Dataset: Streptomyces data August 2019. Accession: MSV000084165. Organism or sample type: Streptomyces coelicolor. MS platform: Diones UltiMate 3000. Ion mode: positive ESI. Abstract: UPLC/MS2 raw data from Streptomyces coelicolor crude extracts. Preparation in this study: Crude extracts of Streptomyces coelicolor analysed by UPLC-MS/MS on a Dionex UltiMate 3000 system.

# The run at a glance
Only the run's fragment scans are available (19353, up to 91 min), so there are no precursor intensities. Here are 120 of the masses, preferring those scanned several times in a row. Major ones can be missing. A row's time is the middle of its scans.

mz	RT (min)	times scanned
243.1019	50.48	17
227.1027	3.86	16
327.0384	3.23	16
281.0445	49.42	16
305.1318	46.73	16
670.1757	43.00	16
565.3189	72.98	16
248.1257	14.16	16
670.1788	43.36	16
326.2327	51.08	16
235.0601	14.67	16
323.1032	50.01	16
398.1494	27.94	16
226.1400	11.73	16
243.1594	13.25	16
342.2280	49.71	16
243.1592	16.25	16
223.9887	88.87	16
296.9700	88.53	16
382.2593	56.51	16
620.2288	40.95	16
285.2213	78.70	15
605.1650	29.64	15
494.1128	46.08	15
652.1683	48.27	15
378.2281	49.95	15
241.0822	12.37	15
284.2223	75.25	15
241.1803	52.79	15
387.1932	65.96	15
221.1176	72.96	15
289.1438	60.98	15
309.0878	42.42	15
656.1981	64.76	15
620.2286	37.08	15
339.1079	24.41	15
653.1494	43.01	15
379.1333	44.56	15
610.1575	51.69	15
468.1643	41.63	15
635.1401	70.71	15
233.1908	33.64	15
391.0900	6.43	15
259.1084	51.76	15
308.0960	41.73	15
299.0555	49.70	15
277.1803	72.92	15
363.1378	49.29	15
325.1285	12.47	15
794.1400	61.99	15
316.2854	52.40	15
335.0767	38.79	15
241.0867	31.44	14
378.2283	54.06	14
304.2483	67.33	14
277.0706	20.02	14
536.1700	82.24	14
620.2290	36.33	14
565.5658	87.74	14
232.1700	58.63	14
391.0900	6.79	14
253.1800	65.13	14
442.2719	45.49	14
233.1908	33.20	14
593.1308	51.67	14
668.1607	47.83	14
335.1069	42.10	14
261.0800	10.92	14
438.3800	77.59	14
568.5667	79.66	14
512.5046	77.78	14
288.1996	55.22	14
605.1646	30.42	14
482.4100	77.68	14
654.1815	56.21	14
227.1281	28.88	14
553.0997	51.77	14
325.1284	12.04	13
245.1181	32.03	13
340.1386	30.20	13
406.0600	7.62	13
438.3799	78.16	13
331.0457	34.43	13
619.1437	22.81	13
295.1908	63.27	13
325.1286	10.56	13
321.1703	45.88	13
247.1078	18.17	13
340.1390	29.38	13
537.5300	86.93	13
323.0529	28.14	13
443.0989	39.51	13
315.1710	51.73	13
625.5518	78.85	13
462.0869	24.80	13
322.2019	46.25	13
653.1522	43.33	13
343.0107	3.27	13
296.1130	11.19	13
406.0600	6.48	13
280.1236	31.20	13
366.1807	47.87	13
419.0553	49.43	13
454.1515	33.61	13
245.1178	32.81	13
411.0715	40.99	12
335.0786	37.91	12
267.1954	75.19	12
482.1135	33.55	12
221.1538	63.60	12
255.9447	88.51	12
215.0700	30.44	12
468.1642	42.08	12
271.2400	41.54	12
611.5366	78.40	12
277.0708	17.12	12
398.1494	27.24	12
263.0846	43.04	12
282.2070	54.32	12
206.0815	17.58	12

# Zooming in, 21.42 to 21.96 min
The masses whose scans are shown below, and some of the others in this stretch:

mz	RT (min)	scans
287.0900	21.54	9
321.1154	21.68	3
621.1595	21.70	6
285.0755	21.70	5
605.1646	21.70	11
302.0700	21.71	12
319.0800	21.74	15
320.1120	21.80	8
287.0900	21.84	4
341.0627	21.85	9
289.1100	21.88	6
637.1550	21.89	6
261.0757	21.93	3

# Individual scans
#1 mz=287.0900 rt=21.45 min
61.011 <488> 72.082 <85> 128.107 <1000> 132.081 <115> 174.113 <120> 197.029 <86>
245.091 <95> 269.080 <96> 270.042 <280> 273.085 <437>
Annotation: By mass alone: 132.081 C9H10N+.

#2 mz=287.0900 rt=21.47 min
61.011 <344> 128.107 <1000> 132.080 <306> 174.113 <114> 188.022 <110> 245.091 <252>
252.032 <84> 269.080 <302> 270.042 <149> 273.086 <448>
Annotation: By mass alone: 132.080 C9H10N+, 128.107 C7H14NO+.

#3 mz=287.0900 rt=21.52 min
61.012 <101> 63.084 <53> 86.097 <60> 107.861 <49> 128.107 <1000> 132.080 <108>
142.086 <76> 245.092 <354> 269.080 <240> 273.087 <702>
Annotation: By mass alone: 132.080 C9H10N+, 86.097 C5H12N+. Ranked ion formulas (unconfirmed): C11H16ClN4O3+, score 0.08.

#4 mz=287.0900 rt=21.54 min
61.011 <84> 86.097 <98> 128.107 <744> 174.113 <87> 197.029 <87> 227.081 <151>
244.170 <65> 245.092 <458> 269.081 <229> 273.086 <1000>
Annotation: By mass alone: 86.097 C5H12N+.

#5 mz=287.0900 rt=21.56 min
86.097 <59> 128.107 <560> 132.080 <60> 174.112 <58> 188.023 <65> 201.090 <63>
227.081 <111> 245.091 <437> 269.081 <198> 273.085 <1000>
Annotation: By mass alone: 132.080 C9H10N+, 86.097 C5H12N+.

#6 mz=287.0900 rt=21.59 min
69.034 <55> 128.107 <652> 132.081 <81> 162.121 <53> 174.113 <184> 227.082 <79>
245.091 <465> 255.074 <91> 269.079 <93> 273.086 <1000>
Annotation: By mass alone: 132.081 C9H10N+, 69.034 C4H5O+.

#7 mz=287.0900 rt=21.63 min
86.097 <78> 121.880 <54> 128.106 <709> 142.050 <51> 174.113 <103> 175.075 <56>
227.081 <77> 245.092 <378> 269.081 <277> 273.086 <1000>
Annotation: By mass alone: 142.050 C6H8NO3+, 86.097 C5H12N+.

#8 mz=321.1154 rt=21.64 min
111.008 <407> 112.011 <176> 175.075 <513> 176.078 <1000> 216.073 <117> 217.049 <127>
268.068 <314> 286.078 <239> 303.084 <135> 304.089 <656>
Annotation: Losses from the precursor: NH3 to 304.089, H2O + NH3 to 286.078. Best ion formula, uncertain: C16H18NO6+. The selected precursor is its M+1 isotope peak.

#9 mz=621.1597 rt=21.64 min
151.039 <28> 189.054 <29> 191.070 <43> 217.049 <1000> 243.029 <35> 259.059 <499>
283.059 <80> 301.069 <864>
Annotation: Ranked ion formulas (unconfirmed): C32H29O13+, score 0.51. The first would be C32H28O13 as [M+H]+.

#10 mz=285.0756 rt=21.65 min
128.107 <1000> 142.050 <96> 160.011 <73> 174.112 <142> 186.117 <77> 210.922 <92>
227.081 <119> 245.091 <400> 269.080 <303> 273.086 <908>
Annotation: Composition C16H13O5+; not identified further. This scan alone may not settle the call. Much of the strong signal is not assigned to this ion.

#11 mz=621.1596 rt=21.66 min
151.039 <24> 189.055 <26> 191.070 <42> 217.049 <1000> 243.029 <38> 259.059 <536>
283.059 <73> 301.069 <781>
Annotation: Ranked ion formulas (unconfirmed): C32H29O13+, score 0.49.

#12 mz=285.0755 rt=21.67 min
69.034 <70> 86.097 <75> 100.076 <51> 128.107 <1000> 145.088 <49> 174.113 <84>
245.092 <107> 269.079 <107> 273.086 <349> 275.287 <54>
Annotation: Best ion formula, uncertain: C16H13O5+. This scan alone may not settle the call. Much of the strong signal is not assigned to this ion.

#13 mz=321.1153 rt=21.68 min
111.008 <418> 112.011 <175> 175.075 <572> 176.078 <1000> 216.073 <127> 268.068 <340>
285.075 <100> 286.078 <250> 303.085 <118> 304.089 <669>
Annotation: Losses from the precursor: NH3 to 304.089, H2O + NH3 to 286.078. Best ion formula, uncertain: C16H18NO6+. The selected precursor is its M+1 isotope peak.

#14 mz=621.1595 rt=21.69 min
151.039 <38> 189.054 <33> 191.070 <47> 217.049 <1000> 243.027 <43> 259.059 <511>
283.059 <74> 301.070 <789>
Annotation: Ranked ion formulas (unconfirmed): C32H29O13+, score 0.45.

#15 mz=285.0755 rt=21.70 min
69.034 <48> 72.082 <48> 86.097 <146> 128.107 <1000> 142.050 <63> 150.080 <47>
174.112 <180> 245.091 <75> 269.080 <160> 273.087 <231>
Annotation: By mass alone: 142.050 C6H8NO3+, 86.097 C5H12N+.

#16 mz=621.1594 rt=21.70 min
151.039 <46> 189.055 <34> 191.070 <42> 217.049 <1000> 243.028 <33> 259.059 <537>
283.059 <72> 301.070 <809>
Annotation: Ranked ion formulas (unconfirmed): C32H29O13+, score 0.43.

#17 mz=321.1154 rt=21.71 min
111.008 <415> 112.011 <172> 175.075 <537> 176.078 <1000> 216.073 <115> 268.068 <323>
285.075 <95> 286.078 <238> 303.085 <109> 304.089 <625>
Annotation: Losses from the precursor: NH3 to 304.089, H2O + NH3 to 286.078. Best ion formula, uncertain: C16H18NO6+. The selected precursor is its M+1 isotope peak.

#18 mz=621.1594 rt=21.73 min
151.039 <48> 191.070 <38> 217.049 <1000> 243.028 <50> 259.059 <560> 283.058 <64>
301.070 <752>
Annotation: Ranked ion formulas (unconfirmed): C32H29O13+, score 0.43.

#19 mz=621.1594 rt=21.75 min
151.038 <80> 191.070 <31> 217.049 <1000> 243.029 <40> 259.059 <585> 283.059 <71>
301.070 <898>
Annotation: Ranked ion formulas (unconfirmed): C32H29O13+, score 0.43.

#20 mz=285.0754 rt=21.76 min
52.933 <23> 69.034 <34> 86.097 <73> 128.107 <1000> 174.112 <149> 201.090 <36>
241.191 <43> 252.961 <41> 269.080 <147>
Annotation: Best ion formula, uncertain: C16H13O5+. This scan alone may not settle the call. Much of the strong signal is not assigned to this ion.

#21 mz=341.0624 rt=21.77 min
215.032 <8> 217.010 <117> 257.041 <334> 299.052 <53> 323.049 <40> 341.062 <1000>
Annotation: Losses from the precursor: C2H2O to 299.052. [M+Na]+ of C16H14O7; best candidate, uncertain: SEK-4b, Cc1cc(O)cc2c1C(=O)CC(O)(Cc1cc(O)cc(=O)o1)O2. Estimated probability 0.66.
Ranked candidates for C16H14O7 [M+Na]+:
SEK-4b, Cc1cc(O)cc2c1C(=O)CC(O)(Cc1cc(O)cc(=O)o1)O2, p=0.66
none of these, p=0.34

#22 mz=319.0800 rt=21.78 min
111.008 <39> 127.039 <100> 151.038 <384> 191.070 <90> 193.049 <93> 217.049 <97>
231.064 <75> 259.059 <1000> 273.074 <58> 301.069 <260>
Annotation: Octoketide 4b, C16H14O7, [M+H]+, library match (level 2). SMILES Cc1cc(O)cc2c1C(=O)CC(O)(Cc1cc(=O)cc(O)o1)O2

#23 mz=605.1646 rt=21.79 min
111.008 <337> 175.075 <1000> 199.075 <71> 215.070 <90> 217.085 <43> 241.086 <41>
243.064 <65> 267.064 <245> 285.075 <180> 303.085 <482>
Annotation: Composition C32H29O12+; not identified further. Estimated probability 0.96.

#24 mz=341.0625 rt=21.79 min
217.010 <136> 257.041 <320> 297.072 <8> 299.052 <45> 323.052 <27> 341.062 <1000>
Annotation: Losses from the precursor: C2H2O to 299.052. [M+Na]+ of C16H14O7; best candidate, uncertain: SEK-4b, Cc1cc(O)cc2c1C(=O)CC(O)(Cc1cc(O)cc(=O)o1)O2. Estimated probability 0.67.
Ranked candidates for C16H14O7 [M+Na]+:
SEK-4b, Cc1cc(O)cc2c1C(=O)CC(O)(Cc1cc(O)cc(=O)o1)O2, p=0.67
none of these, p=0.33

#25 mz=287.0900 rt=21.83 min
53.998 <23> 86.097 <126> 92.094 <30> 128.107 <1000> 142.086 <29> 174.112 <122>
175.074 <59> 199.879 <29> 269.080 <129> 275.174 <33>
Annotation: Losses from the precursor: H2O to 269.080. By mass alone: 86.097 C5H12N+. Ranked ion formulas (unconfirmed): C11H16ClN4O3+, score 0.09.

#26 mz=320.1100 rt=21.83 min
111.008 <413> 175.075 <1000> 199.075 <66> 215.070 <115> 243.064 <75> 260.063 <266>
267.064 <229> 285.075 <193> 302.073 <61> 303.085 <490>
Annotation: By mass alone: 111.008 C5H3O3+. Ranked ion formulas (unconfirmed): C14H19NNaO6+, score 0.12.

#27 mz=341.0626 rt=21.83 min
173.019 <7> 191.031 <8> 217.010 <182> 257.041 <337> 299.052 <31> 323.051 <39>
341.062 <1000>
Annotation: Losses from the precursor: H2O to 323.051. [M+Na]+ of C16H14O7; best candidate, uncertain: SEK-4b, Cc1cc(O)cc2c1C(=O)CC(O)(Cc1cc(O)cc(=O)o1)O2. Estimated probability 0.67.
Ranked candidates for C16H14O7 [M+Na]+:
SEK-4b, Cc1cc(O)cc2c1C(=O)CC(O)(Cc1cc(O)cc(=O)o1)O2, p=0.67
none of these, p=0.33

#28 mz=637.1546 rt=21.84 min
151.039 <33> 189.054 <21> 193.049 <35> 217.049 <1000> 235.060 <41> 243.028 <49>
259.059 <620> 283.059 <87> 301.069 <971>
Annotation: Best ion formula, uncertain: C32H29O14+. Estimated probability 0.67.

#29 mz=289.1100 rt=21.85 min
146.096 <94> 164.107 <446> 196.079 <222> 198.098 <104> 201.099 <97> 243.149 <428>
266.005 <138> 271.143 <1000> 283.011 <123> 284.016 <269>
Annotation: By mass alone: 146.096 C10H12N+.

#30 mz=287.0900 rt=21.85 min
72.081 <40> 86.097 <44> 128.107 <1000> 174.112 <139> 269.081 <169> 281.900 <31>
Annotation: Ranked ion formulas (unconfirmed): C11H16ClN4O3+, score 0.08.

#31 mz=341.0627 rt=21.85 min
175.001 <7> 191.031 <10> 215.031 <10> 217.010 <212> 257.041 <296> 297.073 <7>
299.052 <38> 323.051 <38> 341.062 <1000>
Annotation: Losses from the precursor: H2O to 323.051, C2H2O to 299.052. [M+Na]+ of C16H14O7; best candidate, uncertain: SEK-4b, Cc1cc(O)cc2c1C(=O)CC(O)(Cc1cc(O)cc(=O)o1)O2. Estimated probability 0.67.
Ranked candidates for C16H14O7 [M+Na]+:
SEK-4b, Cc1cc(O)cc2c1C(=O)CC(O)(Cc1cc(O)cc(=O)o1)O2, p=0.67
none of these, p=0.33

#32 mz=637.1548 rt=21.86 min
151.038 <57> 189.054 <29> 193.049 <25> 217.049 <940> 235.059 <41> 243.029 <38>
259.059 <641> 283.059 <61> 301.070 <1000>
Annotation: Best ion formula, uncertain: C32H29O14+. Estimated probability 0.67.

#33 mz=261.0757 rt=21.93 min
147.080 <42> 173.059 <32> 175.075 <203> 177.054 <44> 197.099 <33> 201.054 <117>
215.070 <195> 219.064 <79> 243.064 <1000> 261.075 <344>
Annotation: C14H13O5+; most likely C14H12O5 as [M+H]+. No structure assigned. Estimated probability 0.98.
Ranked candidates for C14H12O5 [M+H]+:
O=C1CC(O)Cc2cc3cc(O)cc(O)c3c(O)c21 (in silico), p=0.12
CC(=O)c1c(O)cccc1Cc1cc(O)cc(=O)o1 (in silico), p=0.04
none of these, p=0.84

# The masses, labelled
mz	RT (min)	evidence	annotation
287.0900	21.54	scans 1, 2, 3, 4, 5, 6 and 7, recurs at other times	unknown (perhaps background, or a peak's tail)
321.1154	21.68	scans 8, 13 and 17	perhaps an isotope peak of C16H18NO6+
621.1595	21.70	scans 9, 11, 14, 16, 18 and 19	unknown
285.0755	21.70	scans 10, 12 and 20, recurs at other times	probably C16H13O5+ (the spectrum may be mixed) (perhaps background, or a peak's tail)
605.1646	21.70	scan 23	C32H29O12+
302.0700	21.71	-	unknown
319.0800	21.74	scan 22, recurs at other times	putatively Octoketide 4b, C16H14O7 [M+H]+ (perhaps background, or a peak's tail)
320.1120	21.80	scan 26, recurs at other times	unknown (perhaps background, or a peak's tail)
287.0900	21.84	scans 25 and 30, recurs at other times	unknown (perhaps background, or a peak's tail)
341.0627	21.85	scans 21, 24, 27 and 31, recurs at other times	tentatively SEK-4b, C16H14O7 [M+Na]+ (perhaps background, or a peak's tail)
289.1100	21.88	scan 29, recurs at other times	unknown (perhaps background, or a peak's tail)
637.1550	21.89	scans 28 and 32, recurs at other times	tentatively C32H29O14+ (perhaps background, or a peak's tail)
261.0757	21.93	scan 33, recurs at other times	probably C14H12O5 [M+H]+ (perhaps background, or a peak's tail)